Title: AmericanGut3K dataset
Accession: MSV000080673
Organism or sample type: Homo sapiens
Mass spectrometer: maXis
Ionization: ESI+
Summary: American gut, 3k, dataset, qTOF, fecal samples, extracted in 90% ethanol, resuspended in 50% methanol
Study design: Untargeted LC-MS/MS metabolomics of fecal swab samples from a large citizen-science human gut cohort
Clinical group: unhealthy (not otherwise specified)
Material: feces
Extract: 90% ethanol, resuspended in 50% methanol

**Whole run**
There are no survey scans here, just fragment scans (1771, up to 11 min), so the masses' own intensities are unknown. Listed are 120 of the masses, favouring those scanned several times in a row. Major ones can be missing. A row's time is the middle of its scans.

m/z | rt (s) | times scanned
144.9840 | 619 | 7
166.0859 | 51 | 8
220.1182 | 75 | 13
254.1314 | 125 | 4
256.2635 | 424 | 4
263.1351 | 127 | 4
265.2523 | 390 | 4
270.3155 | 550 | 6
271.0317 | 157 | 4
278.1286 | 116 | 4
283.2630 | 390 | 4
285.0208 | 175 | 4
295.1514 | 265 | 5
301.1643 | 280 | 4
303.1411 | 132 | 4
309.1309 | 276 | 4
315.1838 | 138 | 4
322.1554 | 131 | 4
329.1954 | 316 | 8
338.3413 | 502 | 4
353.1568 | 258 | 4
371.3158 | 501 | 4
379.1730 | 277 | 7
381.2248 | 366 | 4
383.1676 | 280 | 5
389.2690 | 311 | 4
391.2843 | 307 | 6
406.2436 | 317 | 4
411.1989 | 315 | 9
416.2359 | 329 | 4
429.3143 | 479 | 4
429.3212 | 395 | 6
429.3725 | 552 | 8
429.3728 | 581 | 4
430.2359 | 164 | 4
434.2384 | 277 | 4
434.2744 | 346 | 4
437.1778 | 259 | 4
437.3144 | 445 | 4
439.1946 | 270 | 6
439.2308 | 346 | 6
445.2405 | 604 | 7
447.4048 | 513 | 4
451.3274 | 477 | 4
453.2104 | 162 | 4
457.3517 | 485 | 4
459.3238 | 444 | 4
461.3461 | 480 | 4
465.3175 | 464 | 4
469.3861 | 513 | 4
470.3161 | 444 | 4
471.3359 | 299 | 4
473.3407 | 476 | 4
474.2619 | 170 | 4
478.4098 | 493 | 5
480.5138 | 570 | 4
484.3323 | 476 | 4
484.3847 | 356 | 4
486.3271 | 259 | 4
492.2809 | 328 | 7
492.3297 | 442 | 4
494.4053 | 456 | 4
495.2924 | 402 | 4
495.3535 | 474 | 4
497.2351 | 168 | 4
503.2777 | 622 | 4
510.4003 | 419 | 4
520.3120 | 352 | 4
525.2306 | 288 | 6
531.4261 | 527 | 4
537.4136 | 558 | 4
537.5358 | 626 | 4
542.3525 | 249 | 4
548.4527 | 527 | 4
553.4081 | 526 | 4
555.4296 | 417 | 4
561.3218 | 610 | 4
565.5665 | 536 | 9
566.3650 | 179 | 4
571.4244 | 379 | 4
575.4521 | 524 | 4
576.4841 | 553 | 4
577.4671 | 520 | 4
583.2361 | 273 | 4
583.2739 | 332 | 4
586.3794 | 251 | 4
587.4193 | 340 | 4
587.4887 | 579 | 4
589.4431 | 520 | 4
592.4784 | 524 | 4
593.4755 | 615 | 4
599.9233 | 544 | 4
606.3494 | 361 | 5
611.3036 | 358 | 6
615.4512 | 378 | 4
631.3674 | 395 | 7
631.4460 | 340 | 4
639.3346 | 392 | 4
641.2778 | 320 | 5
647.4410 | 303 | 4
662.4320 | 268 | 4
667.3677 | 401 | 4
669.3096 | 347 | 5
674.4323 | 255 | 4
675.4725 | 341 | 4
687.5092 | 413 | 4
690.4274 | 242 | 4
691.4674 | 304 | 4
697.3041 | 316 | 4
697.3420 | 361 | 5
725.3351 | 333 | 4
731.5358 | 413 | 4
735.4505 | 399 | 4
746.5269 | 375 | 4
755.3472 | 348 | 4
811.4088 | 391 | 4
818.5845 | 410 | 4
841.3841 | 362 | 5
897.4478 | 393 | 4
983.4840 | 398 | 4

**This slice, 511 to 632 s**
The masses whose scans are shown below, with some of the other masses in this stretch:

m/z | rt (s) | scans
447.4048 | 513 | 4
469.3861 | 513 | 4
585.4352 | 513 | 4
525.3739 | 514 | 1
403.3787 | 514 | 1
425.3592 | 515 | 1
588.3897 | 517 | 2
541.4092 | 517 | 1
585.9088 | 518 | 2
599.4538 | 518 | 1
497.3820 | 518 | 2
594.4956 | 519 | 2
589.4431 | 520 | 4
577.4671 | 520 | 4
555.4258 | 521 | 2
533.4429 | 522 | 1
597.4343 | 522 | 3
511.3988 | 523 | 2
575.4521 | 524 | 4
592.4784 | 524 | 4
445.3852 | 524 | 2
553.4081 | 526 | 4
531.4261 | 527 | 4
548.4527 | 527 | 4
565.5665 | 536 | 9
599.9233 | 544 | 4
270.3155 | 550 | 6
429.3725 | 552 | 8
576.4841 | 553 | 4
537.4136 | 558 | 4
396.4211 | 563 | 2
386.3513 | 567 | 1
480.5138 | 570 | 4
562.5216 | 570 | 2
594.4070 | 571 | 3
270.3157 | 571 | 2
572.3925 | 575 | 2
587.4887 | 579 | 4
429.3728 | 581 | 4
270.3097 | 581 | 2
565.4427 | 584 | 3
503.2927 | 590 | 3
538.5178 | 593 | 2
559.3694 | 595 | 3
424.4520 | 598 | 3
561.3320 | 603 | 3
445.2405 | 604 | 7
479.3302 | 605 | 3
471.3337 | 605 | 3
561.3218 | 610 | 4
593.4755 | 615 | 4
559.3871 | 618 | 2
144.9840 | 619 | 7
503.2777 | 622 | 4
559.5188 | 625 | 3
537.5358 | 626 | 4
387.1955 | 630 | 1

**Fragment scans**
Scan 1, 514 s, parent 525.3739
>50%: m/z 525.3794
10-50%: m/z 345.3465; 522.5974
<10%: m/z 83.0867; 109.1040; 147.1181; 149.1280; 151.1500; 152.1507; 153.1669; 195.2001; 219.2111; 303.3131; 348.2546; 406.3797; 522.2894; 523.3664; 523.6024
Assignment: Small ions: 149.1280 C6H17N2O2+. Formula: undetermined. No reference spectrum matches.

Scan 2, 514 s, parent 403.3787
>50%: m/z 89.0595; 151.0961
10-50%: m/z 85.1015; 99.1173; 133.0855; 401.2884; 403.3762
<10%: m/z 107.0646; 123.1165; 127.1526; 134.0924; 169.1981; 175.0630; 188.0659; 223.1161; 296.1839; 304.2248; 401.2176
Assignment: [M+H]+ of C24H50O4; a weak lead is 2-[2-(2-octadecoxyethoxy)ethoxy]ethanol, CCCCCCCCCCCCCCCCCCOCCOCCOCCO or something close to it. Class: Organooxygen compounds.
Peak assignments:
- 85.1015: C6H13+
- 99.1173: C7H15+
- 123.1165: C9H15+
- 151.0961: C6H15O4+
- 403.3762: precursor

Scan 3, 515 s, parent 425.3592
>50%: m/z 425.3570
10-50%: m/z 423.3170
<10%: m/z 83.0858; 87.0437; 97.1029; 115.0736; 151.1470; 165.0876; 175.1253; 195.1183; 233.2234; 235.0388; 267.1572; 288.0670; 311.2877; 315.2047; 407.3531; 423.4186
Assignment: Comes out with scan 2, and together they fit one molecule, C24H50O4, as [M+H]+ there and [M+Na]+ here. Going by this scan only: Small ions: 151.1470 C11H19+, 87.0437 C4H7O2+, 83.0858 C6H11+. Formula: undetermined. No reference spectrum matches.

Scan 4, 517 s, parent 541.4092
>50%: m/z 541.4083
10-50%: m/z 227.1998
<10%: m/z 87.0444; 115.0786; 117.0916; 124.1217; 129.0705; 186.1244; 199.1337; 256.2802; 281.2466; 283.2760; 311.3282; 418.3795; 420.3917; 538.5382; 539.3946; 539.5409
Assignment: Small ions: 129.0705 C10H9+, 117.0916 C6H13O2+, 87.0444 C4H7O2+. Formula: undetermined. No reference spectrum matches.

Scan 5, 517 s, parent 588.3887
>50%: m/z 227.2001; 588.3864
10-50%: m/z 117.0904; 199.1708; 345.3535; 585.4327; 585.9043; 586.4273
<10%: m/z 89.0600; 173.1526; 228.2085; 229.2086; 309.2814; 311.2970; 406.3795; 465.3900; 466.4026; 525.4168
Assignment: Small ions: 89.0600 C4H9O2+. Formula: undetermined. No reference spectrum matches.

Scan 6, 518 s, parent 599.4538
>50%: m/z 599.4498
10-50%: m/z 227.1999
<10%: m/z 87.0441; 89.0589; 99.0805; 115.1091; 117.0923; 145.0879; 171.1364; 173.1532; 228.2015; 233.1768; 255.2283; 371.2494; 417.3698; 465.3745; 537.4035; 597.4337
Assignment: Best ion formula, uncertain: C34H63O8+. This scan alone may not settle the call.
Peak assignments:
- 87.0441: C4H7O2+
- 99.0805: C6H11O+
- 173.1532: C10H21O2+
- 227.1999: C14H27O2+
- 417.3698: C28H49O2+
- 465.3745: C32H49O2+
- 599.4498: precursor

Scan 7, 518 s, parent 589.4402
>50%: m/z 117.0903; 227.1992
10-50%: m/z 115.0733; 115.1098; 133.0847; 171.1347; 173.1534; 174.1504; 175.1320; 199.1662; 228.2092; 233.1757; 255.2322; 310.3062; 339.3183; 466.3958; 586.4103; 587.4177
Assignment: Formula: undetermined. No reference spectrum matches.

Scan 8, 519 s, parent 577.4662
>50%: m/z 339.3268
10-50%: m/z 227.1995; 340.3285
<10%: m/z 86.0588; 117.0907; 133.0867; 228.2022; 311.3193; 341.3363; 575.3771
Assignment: Best ion formula, uncertain: C32H65O8+. This scan alone may not settle the call.
Peak assignments:
- 117.0907: C6H13O2+
- 227.1995: C14H27O2+
- 339.3268: C22H43O2+
Chance of each structure for C32H64O8 [M+H]+:
- CCCCCCCCCCCCCCCCCC(=O)OCCCCOCCOCCOCCOCCOCCO (0.10)
- CCCCCCCCC=CCCCCCCCCOCCOCCOCCOCCOCCOCCOCCO (0.03)
- not listed (0.87)

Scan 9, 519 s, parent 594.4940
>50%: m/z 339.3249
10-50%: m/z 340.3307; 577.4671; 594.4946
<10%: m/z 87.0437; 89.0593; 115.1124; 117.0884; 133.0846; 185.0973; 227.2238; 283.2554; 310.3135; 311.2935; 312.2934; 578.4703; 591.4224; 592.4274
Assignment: C32H68NO8+; most likely C32H64O8 as [M+NH4]+. No structure assigned. Some main peaks are unassigned, so the spectrum may be mixed.

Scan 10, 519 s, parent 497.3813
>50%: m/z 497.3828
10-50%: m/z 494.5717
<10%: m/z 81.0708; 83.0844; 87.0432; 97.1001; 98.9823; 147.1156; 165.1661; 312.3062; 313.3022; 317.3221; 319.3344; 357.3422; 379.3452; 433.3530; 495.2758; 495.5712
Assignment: Small ions: 97.1001 C7H13+, 87.0432 C4H7O2+, 83.0844 C6H11+. Formula: undetermined. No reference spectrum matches.

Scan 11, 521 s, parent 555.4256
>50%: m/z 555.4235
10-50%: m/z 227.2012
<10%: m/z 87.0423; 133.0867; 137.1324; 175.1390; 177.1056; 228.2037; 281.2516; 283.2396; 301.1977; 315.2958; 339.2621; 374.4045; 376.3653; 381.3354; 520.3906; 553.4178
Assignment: [M+Na]+ of C30H60O7; a weak lead is CCCCCCCCCCCC(=O)OCCOCCOCCOCCOCCOCCCCCCCC or something close to it. This scan alone may not settle the call.
Peak assignments:
- 137.1324: C10H17+
- 227.2012: C14H27O2+
- 301.1977: C14H30NaO5+
- 555.4235: precursor

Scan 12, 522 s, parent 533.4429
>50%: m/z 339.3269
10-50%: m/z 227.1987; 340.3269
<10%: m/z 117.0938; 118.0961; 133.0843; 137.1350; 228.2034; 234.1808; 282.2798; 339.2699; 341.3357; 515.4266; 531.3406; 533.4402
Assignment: Appears at about the same time as scan 11, and together they fit one molecule, C30H60O7, as [M+Na]+ there and [M+H]+ here. So this ion is probably C30H61O7+.
Peak assignments:
- 227.1987: C14H27O2+
- 339.3269: C22H43O2+
- 533.4402: precursor
Chance of each structure for C30H60O7 [M+H]+:
- CCCCCCCCCCCCCCCCCCCC(=O)OCCOCCOCCOCCOCCO (in silico) (0.15)
- not listed (0.85)

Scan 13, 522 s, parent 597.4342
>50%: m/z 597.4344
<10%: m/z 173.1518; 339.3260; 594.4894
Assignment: Best ion formula, uncertain: C32H62NaO8+. This ion alone may not settle the call.

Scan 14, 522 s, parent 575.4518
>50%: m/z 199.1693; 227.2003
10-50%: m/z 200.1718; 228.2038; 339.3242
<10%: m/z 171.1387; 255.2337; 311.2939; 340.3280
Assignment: Likely CCCCCCCCCCCC(=O)OCCOCCOCCOCCOCCOC(=O)CCCCCCCCC or a close isomer (C32H62O8, [M+H]+). Class: Glycerolipids.
Peak assignments:
- 171.1387: C10H19O2+
- 199.1693: C12H23O2+
- 227.2003: C14H27O2+
- 311.2939: C20H39O2+
- 339.3242: C22H43O2+

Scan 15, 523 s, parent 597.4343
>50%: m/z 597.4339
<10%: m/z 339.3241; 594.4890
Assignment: Elutes with scan 14, and together they fit one molecule, C32H62O8, as [M+H]+ there and [M+Na]+ here. So this ion is probably C32H62NaO8+.

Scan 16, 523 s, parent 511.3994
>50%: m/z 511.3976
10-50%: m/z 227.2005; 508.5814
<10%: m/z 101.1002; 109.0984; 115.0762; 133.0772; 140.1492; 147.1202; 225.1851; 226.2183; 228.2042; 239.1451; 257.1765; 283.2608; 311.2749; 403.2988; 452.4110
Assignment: Best ion formula, uncertain: C28H56NaO6+. This scan alone may not settle the call.

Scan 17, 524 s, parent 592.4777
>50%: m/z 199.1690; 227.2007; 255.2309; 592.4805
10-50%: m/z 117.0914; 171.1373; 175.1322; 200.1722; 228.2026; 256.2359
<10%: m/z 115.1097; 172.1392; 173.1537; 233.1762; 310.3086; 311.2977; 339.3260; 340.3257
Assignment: Appears at about the same time as scan 14, and together they fit one molecule, C32H62O8, as [M+H]+ there and [M+NH4]+ here. So this ion is probably C32H66NO8+.
Peak assignments:
- 117.0914: C6H13O2+
- 171.1373: C10H19O2+
- 173.1537: C10H21O2+
- 175.1322: C9H19O3+
- 199.1690: C12H23O2+
- 227.2007: C14H27O2+
- 255.2309: C16H31O2+
- 339.3260: C22H43O2+
- 592.4805: precursor

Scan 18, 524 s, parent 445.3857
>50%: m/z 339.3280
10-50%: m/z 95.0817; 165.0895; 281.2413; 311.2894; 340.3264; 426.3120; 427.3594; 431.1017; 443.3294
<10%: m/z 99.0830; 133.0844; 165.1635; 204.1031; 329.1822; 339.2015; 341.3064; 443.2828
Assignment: Best ion formula, uncertain: C26H53O5+. This scan alone may not settle the call.

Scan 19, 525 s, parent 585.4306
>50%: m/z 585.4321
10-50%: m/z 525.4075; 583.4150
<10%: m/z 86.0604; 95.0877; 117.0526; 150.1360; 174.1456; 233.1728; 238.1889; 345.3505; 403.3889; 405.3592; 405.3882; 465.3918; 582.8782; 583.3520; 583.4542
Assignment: Best ion formula, uncertain: C40H57O3+. This scan alone may not settle the call.

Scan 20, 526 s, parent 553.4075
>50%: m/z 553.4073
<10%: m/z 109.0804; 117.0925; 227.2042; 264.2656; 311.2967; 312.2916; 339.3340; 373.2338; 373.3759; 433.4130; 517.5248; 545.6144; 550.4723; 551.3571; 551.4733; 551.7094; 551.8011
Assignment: The ion is C30H58NaO7+. This ion alone may not settle the call.

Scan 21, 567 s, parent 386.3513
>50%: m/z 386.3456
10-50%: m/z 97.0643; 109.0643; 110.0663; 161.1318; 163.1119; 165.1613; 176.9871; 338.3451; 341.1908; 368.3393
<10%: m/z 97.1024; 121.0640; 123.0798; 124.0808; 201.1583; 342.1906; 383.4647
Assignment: Neutral losses: H2O to 368.3393. Small ions: 163.1119 C11H15O+, 161.1318 C12H17+. Formula: undetermined. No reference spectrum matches.

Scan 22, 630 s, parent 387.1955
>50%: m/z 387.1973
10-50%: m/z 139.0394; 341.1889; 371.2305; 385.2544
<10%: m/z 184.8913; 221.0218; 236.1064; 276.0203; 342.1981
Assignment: Neutral losses: CH2O2 to 341.1889. Small ions: 139.0394 C7H7O3+. Formula: undetermined. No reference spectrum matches.

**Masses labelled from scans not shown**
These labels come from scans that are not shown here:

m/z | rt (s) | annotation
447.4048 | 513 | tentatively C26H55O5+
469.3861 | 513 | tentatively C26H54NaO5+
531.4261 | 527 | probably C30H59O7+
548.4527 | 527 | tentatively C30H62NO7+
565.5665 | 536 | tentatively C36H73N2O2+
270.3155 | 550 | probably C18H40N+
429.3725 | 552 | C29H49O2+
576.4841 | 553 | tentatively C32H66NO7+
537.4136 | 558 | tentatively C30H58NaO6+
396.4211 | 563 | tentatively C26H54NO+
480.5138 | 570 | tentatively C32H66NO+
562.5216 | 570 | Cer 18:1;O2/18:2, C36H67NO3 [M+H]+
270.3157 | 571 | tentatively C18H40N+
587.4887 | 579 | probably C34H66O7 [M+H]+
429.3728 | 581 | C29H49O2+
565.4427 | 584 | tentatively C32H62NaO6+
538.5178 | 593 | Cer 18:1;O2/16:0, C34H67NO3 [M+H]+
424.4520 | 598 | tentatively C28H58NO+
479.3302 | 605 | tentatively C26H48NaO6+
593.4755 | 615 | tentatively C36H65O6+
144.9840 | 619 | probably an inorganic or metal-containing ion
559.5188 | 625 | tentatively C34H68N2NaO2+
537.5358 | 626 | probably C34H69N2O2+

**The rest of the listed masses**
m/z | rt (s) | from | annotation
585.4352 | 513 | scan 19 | tentatively C40H57O3+
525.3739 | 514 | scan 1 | unassigned
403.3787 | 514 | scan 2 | tentatively 2-[2-(2-octadecoxyethoxy)ethoxy]ethanol or an isomer, C24H50O4 [M+H]+, usually a lab contaminant
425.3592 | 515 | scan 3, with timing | probably [M+Na]+ of the molecule that gives 403.3787 (tentatively 2-[2-(2-octadecoxyethoxy)ethoxy]ethanol or an isomer), usually a lab contaminant
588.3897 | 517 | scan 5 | unassigned
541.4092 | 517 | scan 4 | unassigned
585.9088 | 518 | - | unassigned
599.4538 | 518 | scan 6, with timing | tentatively C34H63O8+, though it may just be [M+Na]+ of the molecule that gives 594.4956 (C32H64O8)
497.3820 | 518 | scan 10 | unassigned
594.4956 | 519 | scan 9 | probably C32H64O8 [M+NH4]+ (the spectrum may be mixed)
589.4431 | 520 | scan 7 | unassigned
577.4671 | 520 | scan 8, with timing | probably [M+H]+ of the molecule that gives 594.4956 (C32H64O8)
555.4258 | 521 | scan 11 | tentatively CCCCCCCCCCCC(=O)OCCOCCOCCOCCOCCOCCCCCCCC or an isomer, C30H60O7 [M+Na]+, usually a lab contaminant
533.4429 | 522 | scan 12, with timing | probably [M+H]+ of the molecule that gives 555.4258 (tentatively CCCCCCCCCCCC(=O)OCCOCCOCCOCCOCCOCCCCCCCC or an isomer), usually a lab contaminant
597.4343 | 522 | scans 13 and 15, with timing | probably [M+Na]+ of the molecule that gives 575.4521 (C32H62O8), usually a lab contaminant
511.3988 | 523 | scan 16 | tentatively C28H56NaO6+
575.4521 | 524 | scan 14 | likely CCCCCCCCCCCC(=O)OCCOCCOCCOCCOCCOC(=O)CCCCCCCCC or an isomer, C32H62O8 [M+H]+, usually a lab contaminant
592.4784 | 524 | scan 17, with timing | probably [M+NH4]+ of the molecule that gives 575.4521 (C32H62O8), usually a lab contaminant
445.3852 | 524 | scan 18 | tentatively C26H53O5+
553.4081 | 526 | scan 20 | probably C30H58NaO7+
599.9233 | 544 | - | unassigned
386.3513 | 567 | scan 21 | unassigned
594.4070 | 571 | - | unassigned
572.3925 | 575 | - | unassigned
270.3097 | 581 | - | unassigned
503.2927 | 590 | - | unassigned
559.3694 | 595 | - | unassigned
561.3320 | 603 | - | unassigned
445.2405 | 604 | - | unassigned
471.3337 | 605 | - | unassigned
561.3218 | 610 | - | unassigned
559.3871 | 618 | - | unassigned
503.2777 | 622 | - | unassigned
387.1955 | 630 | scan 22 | unassigned

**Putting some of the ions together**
- At 514 s, 2 masses probably come from one molecule, tentatively 2-[2-(2-octadecoxyethoxy)ethoxy]ethanol or an isomer (C24H50O4), usually a lab contaminant: 403.3787 [M+H]+ and 425.3592 [M+Na]+.
- At 519 s, 2 masses probably come from one molecule, C32H64O8: 594.4956 [M+NH4]+ and 577.4671 [M+H]+.
- At 521 s, 2 masses probably come from one molecule, tentatively CCCCCCCCCCCC(=O)OCCOCCOCCOCCOCCOCCCCCCCC or an isomer (C30H60O7), usually a lab contaminant: 555.4258 [M+Na]+ and 533.4429 [M+H]+.
- At 524 s, 3 masses probably come from one molecule, likely CCCCCCCCCCCC(=O)OCCOCCOCCOCCOCCOC(=O)CCCCCCCCC or an isomer (C32H62O8), usually a lab contaminant: 575.4521 [M+H]+, 597.4343 [M+Na]+ and 592.4784 [M+NH4]+.